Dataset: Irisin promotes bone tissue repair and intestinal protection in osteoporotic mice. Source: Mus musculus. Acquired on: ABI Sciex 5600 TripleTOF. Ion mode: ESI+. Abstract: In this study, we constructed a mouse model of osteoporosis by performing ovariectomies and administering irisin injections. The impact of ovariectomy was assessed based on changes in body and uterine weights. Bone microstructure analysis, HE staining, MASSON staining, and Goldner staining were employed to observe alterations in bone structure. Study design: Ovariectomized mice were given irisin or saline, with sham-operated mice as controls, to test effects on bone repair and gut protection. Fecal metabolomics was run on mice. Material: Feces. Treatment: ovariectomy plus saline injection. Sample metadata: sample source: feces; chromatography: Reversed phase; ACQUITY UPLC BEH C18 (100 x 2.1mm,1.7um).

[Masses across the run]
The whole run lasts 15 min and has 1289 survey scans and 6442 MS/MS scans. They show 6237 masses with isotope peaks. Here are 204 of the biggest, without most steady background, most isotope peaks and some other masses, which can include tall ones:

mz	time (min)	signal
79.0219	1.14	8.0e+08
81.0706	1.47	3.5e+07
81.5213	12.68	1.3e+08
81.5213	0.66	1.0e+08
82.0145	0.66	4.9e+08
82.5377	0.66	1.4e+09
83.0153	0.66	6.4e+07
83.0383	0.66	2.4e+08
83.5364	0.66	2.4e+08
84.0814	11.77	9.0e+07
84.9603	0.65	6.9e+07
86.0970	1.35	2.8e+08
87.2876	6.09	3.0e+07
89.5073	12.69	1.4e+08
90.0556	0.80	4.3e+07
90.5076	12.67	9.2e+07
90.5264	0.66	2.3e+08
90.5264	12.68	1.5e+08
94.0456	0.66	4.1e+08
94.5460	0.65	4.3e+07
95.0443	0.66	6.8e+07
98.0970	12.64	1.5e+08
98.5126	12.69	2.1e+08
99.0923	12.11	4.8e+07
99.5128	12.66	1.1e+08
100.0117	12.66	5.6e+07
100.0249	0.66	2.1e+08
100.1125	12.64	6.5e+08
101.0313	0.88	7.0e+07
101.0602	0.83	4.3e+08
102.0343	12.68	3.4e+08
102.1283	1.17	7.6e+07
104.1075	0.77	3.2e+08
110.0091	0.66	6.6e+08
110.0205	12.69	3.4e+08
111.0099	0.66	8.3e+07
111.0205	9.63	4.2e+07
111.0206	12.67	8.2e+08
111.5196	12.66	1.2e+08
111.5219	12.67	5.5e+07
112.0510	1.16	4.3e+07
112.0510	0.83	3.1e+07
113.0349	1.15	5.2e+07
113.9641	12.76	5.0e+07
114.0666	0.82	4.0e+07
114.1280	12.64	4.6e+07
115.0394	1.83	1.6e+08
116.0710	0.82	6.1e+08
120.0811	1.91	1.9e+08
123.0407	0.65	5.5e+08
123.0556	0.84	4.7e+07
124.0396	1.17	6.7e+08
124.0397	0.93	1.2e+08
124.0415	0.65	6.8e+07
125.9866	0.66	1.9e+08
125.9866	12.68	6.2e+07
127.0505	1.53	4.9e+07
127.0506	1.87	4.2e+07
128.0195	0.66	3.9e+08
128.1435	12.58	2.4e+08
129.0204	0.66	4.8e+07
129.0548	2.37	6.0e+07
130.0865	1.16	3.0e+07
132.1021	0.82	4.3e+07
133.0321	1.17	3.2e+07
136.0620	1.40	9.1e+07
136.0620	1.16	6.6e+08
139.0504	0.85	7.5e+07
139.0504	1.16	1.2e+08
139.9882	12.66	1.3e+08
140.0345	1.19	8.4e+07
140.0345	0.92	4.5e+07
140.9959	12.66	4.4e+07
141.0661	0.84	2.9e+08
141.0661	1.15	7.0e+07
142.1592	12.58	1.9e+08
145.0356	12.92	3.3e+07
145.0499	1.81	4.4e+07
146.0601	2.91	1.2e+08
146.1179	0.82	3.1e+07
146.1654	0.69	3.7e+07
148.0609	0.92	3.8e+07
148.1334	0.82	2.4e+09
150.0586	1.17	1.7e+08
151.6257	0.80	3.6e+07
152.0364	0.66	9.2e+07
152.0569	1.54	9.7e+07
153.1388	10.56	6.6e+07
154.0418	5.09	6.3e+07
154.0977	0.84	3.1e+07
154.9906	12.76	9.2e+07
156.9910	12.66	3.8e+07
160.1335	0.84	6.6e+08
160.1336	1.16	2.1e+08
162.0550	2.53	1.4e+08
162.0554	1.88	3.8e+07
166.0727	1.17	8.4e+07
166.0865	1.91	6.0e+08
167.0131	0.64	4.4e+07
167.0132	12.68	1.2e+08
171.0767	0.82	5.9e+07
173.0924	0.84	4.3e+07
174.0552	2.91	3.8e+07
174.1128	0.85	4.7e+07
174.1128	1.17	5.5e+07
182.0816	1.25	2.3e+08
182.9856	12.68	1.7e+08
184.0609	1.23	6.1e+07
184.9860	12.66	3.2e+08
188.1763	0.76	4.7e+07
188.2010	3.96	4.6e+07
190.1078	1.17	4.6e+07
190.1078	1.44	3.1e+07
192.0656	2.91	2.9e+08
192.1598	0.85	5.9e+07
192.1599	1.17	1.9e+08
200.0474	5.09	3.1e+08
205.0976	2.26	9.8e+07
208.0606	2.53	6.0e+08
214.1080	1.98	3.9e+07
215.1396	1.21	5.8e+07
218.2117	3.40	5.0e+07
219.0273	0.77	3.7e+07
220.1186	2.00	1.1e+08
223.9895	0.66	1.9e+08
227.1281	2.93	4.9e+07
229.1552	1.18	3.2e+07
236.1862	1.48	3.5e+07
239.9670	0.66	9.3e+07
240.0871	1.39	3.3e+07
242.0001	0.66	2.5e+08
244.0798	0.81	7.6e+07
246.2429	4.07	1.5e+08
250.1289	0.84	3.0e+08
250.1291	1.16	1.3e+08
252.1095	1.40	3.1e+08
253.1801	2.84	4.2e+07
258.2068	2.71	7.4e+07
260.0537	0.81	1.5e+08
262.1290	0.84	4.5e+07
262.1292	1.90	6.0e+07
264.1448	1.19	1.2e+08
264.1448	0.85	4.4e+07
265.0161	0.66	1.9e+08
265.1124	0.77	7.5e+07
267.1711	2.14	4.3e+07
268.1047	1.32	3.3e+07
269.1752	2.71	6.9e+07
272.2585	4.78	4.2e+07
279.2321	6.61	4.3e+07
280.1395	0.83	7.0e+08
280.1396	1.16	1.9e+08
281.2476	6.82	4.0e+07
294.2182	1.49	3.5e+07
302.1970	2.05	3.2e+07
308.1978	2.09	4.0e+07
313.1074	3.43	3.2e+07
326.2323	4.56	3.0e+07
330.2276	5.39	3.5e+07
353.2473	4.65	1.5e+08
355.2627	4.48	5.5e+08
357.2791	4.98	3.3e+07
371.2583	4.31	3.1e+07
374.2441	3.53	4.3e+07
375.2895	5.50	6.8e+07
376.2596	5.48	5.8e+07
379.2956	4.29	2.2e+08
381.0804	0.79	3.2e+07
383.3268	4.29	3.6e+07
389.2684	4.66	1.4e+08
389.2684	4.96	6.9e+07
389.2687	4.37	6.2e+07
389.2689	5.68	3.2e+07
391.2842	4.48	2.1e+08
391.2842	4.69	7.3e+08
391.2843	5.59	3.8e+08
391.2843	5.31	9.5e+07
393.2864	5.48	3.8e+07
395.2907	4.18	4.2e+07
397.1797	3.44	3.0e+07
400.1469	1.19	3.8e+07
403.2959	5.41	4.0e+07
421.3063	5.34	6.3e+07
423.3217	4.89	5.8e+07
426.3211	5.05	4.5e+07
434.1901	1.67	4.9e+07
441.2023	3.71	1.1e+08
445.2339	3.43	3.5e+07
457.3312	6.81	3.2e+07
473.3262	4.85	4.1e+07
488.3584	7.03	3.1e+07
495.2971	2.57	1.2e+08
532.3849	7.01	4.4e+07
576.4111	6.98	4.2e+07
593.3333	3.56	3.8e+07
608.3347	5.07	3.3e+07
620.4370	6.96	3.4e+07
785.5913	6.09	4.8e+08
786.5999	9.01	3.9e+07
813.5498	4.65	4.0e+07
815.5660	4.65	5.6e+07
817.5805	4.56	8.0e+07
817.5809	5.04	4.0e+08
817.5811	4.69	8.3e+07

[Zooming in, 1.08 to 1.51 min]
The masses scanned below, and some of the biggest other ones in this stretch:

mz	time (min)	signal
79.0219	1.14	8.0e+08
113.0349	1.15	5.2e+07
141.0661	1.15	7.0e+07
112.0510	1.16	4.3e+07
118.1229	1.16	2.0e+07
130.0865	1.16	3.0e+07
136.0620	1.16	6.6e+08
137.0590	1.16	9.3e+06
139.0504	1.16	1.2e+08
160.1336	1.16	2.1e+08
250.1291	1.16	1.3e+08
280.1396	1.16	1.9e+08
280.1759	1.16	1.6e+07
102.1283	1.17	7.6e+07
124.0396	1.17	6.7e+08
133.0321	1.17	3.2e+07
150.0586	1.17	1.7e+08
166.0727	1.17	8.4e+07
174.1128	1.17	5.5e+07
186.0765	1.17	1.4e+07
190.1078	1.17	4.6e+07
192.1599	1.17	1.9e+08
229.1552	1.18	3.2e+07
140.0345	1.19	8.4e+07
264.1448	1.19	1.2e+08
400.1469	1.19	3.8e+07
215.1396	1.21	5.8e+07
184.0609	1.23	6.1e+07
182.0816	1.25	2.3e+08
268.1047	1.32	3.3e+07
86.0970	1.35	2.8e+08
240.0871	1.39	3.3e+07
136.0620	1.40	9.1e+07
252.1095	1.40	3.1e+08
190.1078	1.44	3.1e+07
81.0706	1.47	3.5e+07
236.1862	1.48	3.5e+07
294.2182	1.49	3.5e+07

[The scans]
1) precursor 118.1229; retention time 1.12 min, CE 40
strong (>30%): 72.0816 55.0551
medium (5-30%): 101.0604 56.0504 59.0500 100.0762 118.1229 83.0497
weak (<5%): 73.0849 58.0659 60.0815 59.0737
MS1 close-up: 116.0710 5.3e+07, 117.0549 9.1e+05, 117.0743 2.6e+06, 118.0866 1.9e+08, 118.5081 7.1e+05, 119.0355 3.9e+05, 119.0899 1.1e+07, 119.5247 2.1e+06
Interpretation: Ion formula probably C6H16NO+. This spectrum alone may not be enough to confirm it. Estimated probability 0.74. The spectrum may be mixed.
Candidates for C6H16NO [M]+, with the chance of each: 2-methylcholine, CC(O)C[N+](C)(C)C, p=21%; other, p=79%
Peaks: 118.1229 precursor; 72.0816 C4H10N+ loss of C2H6O; 59.0500 C3H7O+ loss of C3H9N; 56.0504 C3H6N+; 55.0551 C4H7+

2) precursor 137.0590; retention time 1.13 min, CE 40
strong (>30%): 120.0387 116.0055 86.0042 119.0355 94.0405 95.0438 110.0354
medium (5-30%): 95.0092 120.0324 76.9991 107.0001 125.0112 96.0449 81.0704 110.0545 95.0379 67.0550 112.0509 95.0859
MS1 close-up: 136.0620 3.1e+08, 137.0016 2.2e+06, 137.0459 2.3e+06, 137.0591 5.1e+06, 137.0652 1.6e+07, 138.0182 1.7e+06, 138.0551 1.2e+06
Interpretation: Small ions: 81.0704 C6H9+, 67.0550 C5H7+. The spectrum may be mixed.

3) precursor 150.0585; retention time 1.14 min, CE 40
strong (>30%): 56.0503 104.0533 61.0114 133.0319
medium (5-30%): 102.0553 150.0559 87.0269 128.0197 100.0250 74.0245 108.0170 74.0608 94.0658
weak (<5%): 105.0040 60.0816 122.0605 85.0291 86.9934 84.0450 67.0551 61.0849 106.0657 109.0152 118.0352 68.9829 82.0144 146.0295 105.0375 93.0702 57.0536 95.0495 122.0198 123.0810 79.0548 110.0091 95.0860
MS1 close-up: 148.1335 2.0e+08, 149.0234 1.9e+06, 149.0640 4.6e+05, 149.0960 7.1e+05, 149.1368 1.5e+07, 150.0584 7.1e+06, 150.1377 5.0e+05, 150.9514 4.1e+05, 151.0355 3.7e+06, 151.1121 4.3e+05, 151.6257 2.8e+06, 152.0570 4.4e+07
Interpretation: Putatively Methionine (C5H11NO2S, [M+H]+): CSCCC(N)C(=O)O.
Peaks: 133.0319 C5H9O2S+ loss of NH3; 105.0375 C4H9OS+ loss of CH3NO; 104.0533 C4H10NS+ loss of CH2O2; 102.0553 C4H8NO2+ loss of CH4S; 87.0269 C4H7S+ loss of CH5NO2; 85.0291 C4H5O2+; 84.0450 C4H6NO+; 74.0608 C3H8NO+ loss of C2H4OS; 74.0245 C2H4NO2+ loss of C3H8S; 61.0114 C2H5S+ loss of C3H7NO2; 56.0503 C3H6N+ loss of C2H6O2S

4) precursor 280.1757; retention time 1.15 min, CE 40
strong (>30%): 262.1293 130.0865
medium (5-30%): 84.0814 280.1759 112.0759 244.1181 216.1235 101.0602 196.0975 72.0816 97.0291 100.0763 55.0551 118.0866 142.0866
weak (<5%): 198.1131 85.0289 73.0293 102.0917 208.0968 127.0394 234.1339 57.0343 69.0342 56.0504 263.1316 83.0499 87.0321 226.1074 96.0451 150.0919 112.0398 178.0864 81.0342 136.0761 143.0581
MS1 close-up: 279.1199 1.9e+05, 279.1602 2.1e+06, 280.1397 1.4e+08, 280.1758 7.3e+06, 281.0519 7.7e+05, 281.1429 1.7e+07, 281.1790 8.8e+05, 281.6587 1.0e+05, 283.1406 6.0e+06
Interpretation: Small ions: 118.0866 C5H12NO2+, 101.0602 C5H9O2+, 100.0763 C5H10NO+, 84.0814 C5H10N+, 72.0816 C4H10N+, 55.0551 C4H7+. Possible markers: 84.0814 (lysine or pipecolate immonium). The spectrum may be mixed.

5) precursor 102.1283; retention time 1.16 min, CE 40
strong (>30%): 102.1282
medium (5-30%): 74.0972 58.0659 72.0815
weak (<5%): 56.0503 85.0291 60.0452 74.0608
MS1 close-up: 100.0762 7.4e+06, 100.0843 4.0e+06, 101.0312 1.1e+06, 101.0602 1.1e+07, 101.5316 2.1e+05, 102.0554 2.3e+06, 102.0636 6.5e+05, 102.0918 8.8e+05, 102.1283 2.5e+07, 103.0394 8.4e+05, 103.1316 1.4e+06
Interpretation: [M+H]+ of C6H15N, probably Triethylamine, CCN(CC)CC. Estimated probability 0.77.
Candidates for C6H15N [M+H]+, with the chance of each: Triethylamine, CCN(CC)CC, p=77%; other, p=23%
Peaks: 102.1282 precursor; 74.0972 C4H12N+ loss of C2H4; 72.0815 C4H10N+ loss of C2H6; 58.0659 C3H8N+ loss of C3H8

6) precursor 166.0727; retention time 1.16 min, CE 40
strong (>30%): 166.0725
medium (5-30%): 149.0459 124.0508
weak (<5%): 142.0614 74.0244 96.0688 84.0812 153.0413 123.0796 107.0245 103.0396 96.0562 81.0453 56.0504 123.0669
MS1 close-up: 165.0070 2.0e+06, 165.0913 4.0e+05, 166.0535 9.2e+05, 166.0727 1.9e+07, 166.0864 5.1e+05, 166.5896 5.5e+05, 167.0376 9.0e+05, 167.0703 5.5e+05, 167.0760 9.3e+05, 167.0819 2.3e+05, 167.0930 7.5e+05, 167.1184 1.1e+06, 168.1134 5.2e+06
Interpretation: Tentatively 7-MeG, Cn1cnc2nc(N)nc(O)c21 (C6H7N5O, [M+H]+). Estimated probability 0.65.
Candidates for C6H7N5O [M+H]+, with the chance of each: 7-MeG, Cn1cnc2nc(N)nc(O)c21, p=65%; 9-Methylguanine, Cn1cnc2c(O)nc(N)nc21, p=6%; other, p=29%
Peaks: 166.0725 precursor; 149.0459 C6H5N4O+ loss of NH3; 124.0508 C5H6N3O+ loss of CH2N2

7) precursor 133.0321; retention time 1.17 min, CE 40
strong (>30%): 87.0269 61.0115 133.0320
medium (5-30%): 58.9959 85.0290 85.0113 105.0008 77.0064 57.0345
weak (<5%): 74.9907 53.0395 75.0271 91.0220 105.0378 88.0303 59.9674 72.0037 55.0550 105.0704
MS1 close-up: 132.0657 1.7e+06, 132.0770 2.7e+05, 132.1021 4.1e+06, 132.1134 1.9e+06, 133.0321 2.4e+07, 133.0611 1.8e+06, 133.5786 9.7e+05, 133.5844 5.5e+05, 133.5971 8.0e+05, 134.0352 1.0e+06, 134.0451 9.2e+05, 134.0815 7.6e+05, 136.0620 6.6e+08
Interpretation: Elutes with scan 3, and together they fit one molecule, C5H11NO2S, as [M+H]+ there and [M+H-NH3]+ here. So this ion is probably C5H9O2S+.
Peaks: 133.0320 precursor; 105.0008 C3H5O2S+ loss of C2H4; 87.0269 C4H7S+ loss of CH2O2; 85.0290 C4H5O2+ loss of CH4S; 85.0113 C4H5S+ loss of CH4O2; 77.0064 C2H5OS+ loss of C3H4O; 75.0271 C3H7S+ loss of C2H2O2; 74.9907 C2H3OS+ loss of C3H6O; 61.0115 C2H5S+ loss of C3H4O2; 58.9959 C2H3S+ loss of C3H6O2; 57.0345 C3H5O+ loss of C2H4OS; 53.0395 C4H5+ loss of CH4O2S

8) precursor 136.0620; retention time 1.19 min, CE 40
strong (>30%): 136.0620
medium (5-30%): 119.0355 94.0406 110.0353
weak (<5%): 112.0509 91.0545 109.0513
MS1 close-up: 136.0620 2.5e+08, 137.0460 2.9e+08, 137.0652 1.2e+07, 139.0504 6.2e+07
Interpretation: Composition C5H6N5+; not identified further. Estimated probability 1.00.
Peaks: 136.0620 precursor; 119.0355 C5H3N4+ loss of NH3; 109.0513 C4H5N4+ loss of HCN; 94.0406 C4H4N3+ loss of CH2N2

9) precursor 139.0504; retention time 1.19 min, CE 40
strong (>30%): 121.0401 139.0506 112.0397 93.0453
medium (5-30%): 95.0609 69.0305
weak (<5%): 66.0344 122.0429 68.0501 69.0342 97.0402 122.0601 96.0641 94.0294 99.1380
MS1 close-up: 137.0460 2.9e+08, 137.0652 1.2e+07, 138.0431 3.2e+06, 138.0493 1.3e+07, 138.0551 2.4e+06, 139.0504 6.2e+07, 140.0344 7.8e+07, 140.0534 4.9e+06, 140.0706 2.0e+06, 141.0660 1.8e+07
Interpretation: Formula C6H6N2O2, ion [M+H]+. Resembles Urocanic acid (O=C(O)C=Cc1c[nH]cn1) but not peak for peak; possibly an isomer.
Peaks: 121.0401 C6H5N2O+ loss of H2O; 97.0402 C4H5N2O+ loss of C2H2O; 95.0609 C5H7N2+ loss of CO2; 93.0453 C5H5N2+ loss of CH2O2; 68.0501 C4H6N+ loss of C2HNO2; 66.0344 C4H4N+ loss of C2H3NO2

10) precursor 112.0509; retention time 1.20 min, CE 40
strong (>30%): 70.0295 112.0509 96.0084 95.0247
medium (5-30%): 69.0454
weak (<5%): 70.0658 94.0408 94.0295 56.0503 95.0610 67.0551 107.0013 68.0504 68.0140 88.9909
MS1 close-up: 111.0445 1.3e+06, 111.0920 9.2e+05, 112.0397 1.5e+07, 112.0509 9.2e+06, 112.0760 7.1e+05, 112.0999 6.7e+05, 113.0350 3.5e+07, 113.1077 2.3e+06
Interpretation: [M+H]+ of C4H5N3O, probably Cytosine, N=c1ccnc(O)[nH]1. Estimated probability 0.72. The spectrum may be mixed.
Candidates for C4H5N3O [M+H]+, with the chance of each: Cytosine, N=c1ccnc(O)[nH]1, p=72%; Isocytosine, Nc1nc(=O)cc[nH]1, p=4%; other, p=24%
Peaks: 112.0509 precursor; 95.0247 C4H3N2O+ loss of NH3; 70.0295 C3H4NO+ loss of CH2N2; 69.0454 C3H5N2+ loss of HNCO

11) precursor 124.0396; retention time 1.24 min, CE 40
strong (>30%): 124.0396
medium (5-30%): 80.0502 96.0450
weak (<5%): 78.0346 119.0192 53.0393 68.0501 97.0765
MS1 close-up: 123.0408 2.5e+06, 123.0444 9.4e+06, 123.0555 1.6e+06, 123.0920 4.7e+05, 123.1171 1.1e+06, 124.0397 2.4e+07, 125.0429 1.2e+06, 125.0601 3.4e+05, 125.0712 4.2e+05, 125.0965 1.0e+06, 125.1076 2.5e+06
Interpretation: Putatively nicotinic acid (C6H5NO2, [M+H]+): O=C(O)c1cccnc1 The spectrum does not separate it from Isonicotinic acid (O=C(O)c1ccncc1).
Peaks: 124.0396 precursor; 96.0450 C5H6NO+ loss of CO; 80.0502 C5H6N+ loss of CO2; 78.0346 C5H4N+ loss of CH2O2; 68.0501 C4H6N+ loss of C2O2; 53.0393 C4H5+ loss of C2HNO2

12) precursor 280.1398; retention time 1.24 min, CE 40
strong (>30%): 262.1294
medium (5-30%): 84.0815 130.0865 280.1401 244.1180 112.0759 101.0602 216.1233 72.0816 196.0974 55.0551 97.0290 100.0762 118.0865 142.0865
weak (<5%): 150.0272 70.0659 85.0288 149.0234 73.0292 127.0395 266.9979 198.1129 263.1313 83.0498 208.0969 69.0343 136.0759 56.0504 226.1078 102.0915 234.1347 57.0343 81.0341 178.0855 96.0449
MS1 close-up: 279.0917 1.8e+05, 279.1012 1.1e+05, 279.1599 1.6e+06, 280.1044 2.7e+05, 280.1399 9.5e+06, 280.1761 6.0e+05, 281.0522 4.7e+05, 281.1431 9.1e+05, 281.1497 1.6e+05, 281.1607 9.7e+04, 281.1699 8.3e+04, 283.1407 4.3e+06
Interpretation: Ion C11H22NO7+, likely [M+H]+ of C11H21NO7; structure open. Estimated probability 0.94.
Candidates for C11H21NO7 [M+H]+, with the chance of each: CC(C)C(NCC(=O)C(O)C(O)C(O)CO)C(=O)O, p=14%; N-(1-Deoxy-1-fructosyl)valine, CC(C)C(NCC1(O)OC(CO)C(O)C1O)C(=O)O, p=11%; N-(1-deoxy-fructopyranos-1-yl)-valine betaine, CC(C)C(NCC1(O)OCC(O)C(O)C1O)C(=O)O, p=9%; other, p=66%
Peaks: 280.1401 precursor; 262.1294 C11H20NO6+ loss of H2O; 244.1180 C11H18NO5+ loss of 2 H2O; 216.1233 C10H18NO4+ loss of CH2O2 + H2O; 196.0974 C10H14NO3+; 142.0865 C7H12NO2+; 130.0865 C6H12NO2+; 118.0865 C5H12NO2+; 112.0759 C6H10NO+; 101.0602 C5H9O2+; 100.0762 C5H10NO+; 97.0290 C5H5O2+; 84.0815 C5H10N+; 72.0816 C4H10N+; 55.0551 C4H7+

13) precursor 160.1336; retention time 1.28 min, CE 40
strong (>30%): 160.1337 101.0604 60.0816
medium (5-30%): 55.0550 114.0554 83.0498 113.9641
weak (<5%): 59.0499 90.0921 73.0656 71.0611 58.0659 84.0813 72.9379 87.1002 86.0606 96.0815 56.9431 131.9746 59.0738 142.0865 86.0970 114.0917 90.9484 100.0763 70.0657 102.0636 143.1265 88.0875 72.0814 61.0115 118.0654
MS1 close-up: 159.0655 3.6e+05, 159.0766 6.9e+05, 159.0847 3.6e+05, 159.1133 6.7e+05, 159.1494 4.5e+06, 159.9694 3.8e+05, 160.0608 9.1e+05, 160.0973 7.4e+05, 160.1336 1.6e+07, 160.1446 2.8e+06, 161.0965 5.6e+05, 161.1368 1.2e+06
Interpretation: Composition C8H18NO2+; not identified further. Estimated probability 1.00.
Peaks: 160.1337 precursor; 101.0604 C5H9O2+ loss of C3H9N; 96.0815 C6H10N+; 90.0921 C4H12NO+ loss of C4H6O; 86.0606 C4H8NO+ loss of C4H10O; 84.0813 C5H10N+ loss of C3H8O2; 83.0498 C5H7O+; 73.0656 C4H9O+ loss of C4H9NO; 60.0816 C3H10N+; 59.0499 C3H7O+; 58.0659 C3H8N+; 55.0550 C4H7+

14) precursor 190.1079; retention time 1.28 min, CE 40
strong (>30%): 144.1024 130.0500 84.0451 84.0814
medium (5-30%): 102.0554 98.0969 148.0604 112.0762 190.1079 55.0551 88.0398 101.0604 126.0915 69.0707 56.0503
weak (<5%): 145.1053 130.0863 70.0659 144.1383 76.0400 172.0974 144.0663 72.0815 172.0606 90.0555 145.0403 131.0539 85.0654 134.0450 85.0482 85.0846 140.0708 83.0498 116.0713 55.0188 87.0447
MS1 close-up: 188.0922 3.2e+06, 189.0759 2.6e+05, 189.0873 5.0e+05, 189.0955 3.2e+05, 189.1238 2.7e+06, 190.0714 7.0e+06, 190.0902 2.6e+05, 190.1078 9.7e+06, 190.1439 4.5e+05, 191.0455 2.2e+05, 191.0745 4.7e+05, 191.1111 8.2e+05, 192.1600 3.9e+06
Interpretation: Composition C8H16NO4+; not identified further. Estimated probability 1.00.
Peaks: 190.1079 precursor; 148.0604 C5H10NO4+ loss of C3H6; 144.1024 C7H14NO2+ loss of CH2O2; 130.0500 C5H8NO3+ loss of C3H8O; 126.0915 C7H12NO+ loss of CH2O2 + H2O; 112.0762 C6H10NO+ loss of C2H6O3; 102.0554 C4H8NO2+ loss of C4H8O2; 101.0604 C5H9O2+ loss of C3H7NO2; 98.0969 C6H12N+ loss of C2H4O4; 88.0398 C3H6NO2+; 84.0814 C5H10N+; 84.0451 C4H6NO+; 69.0707 C5H9+; 56.0503 C3H6N+; 55.0551 C4H7+

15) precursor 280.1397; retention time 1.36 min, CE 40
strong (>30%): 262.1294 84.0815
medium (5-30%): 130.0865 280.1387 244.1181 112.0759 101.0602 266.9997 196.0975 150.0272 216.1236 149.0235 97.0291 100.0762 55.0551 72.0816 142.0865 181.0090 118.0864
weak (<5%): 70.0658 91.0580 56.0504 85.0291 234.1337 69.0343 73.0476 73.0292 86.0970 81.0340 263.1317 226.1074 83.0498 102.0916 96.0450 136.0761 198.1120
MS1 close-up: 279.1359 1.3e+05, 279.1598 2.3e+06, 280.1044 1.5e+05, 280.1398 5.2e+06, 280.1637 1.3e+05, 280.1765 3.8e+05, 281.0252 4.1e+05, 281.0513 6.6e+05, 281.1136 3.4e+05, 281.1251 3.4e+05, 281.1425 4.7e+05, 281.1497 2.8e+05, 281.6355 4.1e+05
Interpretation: Ion C11H22NO7+, likely [M+H]+ of C11H21NO7; structure open. Estimated probability 0.92.
Candidates for C11H21NO7 [M+H]+, with the chance of each: CC(C)C(NCC(=O)C(O)C(O)C(O)CO)C(=O)O, p=14%; N-(1-Deoxy-1-fructosyl)valine, CC(C)C(NCC1(O)OC(CO)C(O)C1O)C(=O)O, p=11%; N-(1-deoxy-fructopyranos-1-yl)-valine betaine, CC(C)C(NCC1(O)OCC(O)C(O)C1O)C(=O)O, p=9%; other, p=66%
Peaks: 280.1387 precursor; 262.1294 C11H20NO6+ loss of H2O; 244.1181 C11H18NO5+ loss of 2 H2O; 234.1337 C10H20NO5+ loss of CH2O2; 216.1236 C10H18NO4+ loss of CH2O2 + H2O; 196.0975 C10H14NO3+; 149.0235 C8H5O3+; 142.0865 C7H12NO2+; 130.0865 C6H12NO2+; 118.0864 C5H12NO2+; 112.0759 C6H10NO+; 101.0602 C5H9O2+; 100.0762 C5H10NO+; 97.0291 C5H5O2+; 85.0291 C4H5O2+; 84.0815 C5H10N+; 72.0816 C4H10N+; 70.0658 C4H8N+; 56.0504 C3H6N+; 55.0551 C4H7+

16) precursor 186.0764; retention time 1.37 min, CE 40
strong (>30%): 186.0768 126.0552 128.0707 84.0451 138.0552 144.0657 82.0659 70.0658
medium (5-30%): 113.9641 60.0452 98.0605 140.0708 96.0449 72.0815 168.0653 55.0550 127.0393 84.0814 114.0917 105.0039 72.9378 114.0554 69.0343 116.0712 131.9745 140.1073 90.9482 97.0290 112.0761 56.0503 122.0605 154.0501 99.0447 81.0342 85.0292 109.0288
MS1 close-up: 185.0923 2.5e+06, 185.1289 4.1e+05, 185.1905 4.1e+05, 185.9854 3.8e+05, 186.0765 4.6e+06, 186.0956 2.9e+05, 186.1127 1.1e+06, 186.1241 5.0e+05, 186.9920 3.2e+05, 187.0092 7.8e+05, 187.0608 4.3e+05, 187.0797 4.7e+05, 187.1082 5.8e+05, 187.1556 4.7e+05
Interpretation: Composition C8H12NO4+; not identified further. Estimated probability 1.00.
Candidates, with the chance of each: N-acetylglucosamine, CC(=O)NC1C(O)OC(CO)C(O)C1O as [M+H-2H2O]+, p=11%; CC(=O)NC1C2OCC(O2)C(O)C1O as [M+H-H2O]+, p=8%; N-Acetyl-D-Mannosamine, CC(=O)NC(C=O)C(O)C(O)C(O)CO as [M+H-2H2O]+, p=4%; other, p=77%
Peaks: 186.0768 precursor; 168.0653 C8H10NO3+ loss of H2O; 154.0501 C7H8NO3+ loss of CH4O; 144.0657 C6H10NO3+ loss of C2H2O; 140.0708 C7H10NO2+ loss of CH2O2; 138.0552 C7H8NO2+ loss of CH4O2; 128.0707 C6H10NO2+ loss of C2H2O2; 127.0393 C6H7O3+ loss of C2H5NO; 126.0552 C6H8NO2+ loss of C2H4O2; 122.0605 C7H8NO+ loss of CH2O2 + H2O; 116.0712 C5H10NO2+ loss of C3H2O2; 114.0917 C6H12NO+ loss of C2O3; 114.0554 C5H8NO2+ loss of C3H4O2; 112.0761 C6H10NO+ loss of C2H2O3; 109.0288 C6H5O2+ loss of C2H7NO2; 99.0447 C5H7O2+ loss of C3H5NO2; 98.0605 C5H8NO+ loss of C3H4O3; 97.0290 C5H5O2+ loss of C3H7NO2; 96.0449 C5H6NO+ loss of C3H6O3; 85.0292 C4H5O2+; 84.0814 C5H10N+; 84.0451 C4H6NO+; 82.0659 C5H8N+; 81.0342 C5H5O+; 72.0815 C4H10N+; 70.0658 C4H8N+; 69.0343 C4H5O+; 60.0452 C2H6NO+; 56.0503 C3H6N+; 55.0550 C4H7+

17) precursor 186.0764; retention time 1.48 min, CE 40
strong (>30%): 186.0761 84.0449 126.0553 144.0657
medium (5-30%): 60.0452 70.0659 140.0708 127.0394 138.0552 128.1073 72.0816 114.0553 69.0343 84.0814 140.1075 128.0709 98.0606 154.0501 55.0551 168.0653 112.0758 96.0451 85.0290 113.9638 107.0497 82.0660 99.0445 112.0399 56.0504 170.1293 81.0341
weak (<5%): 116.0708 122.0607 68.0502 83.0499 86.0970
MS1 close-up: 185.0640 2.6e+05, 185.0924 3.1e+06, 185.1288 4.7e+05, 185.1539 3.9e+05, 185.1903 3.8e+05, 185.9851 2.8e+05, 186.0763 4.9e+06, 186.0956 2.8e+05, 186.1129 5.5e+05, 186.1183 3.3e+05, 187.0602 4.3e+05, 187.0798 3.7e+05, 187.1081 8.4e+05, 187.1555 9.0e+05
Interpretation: Composition C8H12NO4+; not identified further. Estimated probability 0.99.
Candidates, with the chance of each: CC(=O)NC1C2OCC(O2)C(O)C1O as [M+H-H2O]+, p=6%; CC1=NC2C(O1)OC(CO)C(O)C2O as [M+H-H2O]+, p=4%; CC(=O)NC1=CC(O)C(CO)OC1O as [M+H-H2O]+, p=3%; CC(=O)NC1C2OCC(O2)C2OC12 as [M+H]+, p=3%; other, p=84%
Peaks: 186.0761 precursor; 168.0653 C8H10NO3+ loss of H2O; 154.0501 C7H8NO3+ loss of CH4O; 144.0657 C6H10NO3+ loss of C2H2O; 140.0708 C7H10NO2+ loss of CH2O2; 138.0552 C7H8NO2+ loss of CH4O2; 128.0709 C6H10NO2+ loss of C2H2O2; 127.0394 C6H7O3+ loss of C2H5NO; 126.0553 C6H8NO2+ loss of C2H4O2; 122.0607 C7H8NO+ loss of CH2O2 + H2O; 116.0708 C5H10NO2+ loss of C3H2O2; 114.0553 C5H8NO2+ loss of C3H4O2; 112.0758 C6H10NO+ loss of C2H2O3; 112.0399 C5H6NO2+ loss of C3H6O2; 107.0497 C7H7O+ loss of CH5NO3; 99.0445 C5H7O2+ loss of C3H5NO2; 98.0606 C5H8NO+ loss of C3H4O3; 96.0451 C5H6NO+ loss of C3H6O3; 86.0970 C5H12N+ loss of C3O4; 85.0290 C4H5O2+; 84.0814 C5H10N+; 84.0449 C4H6NO+; 83.0499 C5H7O+; 82.0660 C5H8N+; 81.0341 C5H5O+; 72.0816 C4H10N+; 70.0659 C4H8N+; 69.0343 C4H5O+; 68.0502 C4H6N+; 60.0452 C2H6NO+; 56.0504 C3H6N+; 55.0551 C4H7+

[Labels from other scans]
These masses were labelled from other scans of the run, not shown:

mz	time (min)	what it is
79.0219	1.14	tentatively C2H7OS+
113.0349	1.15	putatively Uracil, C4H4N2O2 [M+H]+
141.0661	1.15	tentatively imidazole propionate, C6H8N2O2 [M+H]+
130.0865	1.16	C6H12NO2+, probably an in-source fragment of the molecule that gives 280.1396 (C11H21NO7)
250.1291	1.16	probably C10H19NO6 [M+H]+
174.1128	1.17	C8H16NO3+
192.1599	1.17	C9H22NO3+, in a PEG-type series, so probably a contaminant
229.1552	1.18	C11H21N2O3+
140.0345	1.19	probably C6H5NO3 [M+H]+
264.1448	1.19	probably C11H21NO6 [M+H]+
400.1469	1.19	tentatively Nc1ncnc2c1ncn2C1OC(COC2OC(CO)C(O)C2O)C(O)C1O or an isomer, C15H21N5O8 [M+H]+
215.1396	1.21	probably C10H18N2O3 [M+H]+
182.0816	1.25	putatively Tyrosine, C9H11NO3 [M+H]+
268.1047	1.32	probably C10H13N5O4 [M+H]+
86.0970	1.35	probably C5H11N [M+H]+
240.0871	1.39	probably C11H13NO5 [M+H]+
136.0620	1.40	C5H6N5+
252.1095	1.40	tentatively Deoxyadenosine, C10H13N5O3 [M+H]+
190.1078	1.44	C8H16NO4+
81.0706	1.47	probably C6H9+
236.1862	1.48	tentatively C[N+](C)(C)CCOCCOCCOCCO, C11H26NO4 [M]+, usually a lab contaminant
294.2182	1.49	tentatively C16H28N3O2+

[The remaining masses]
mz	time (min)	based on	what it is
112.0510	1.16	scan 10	likely Cytosine, C4H5N3O [M+H]+ (the spectrum may be mixed)
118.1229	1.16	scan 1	tentatively C6H16NO+ (the spectrum may be mixed)
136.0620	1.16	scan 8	C5H6N5+
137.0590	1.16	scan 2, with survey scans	probably an isotope peak of 136.0620
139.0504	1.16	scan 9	tentatively Urocanic acid or an isomer, C6H6N2O2 [M+H]+
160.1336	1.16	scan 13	C8H18NO2+
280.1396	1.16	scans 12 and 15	probably C11H21NO7 [M+H]+
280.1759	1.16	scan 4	unlabelled
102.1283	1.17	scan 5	likely Triethylamine, C6H15N [M+H]+, usually a lab contaminant
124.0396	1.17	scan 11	putatively nicotinic acid or an isomer, C6H5NO2 [M+H]+
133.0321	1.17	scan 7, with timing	probably [M+H-NH3]+ of the molecule that gives 150.0586 (putatively Methionine)
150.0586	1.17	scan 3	putatively Methionine, C5H11NO2S [M+H]+
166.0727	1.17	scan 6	tentatively 7-MeG, C6H7N5O [M+H]+
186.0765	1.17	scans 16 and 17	C8H12NO4+
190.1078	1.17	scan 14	C8H16NO4+
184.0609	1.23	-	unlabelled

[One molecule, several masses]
- At 1.16 min, 2 masses probably come from one molecule, C11H21NO7: 280.1396 [M+H]+ and 130.0865 fragment.
- At 1.17 min, 2 masses probably come from one molecule, putatively Methionine (C5H11NO2S): 150.0586 [M+H]+ and 133.0321 [M+H-NH3]+.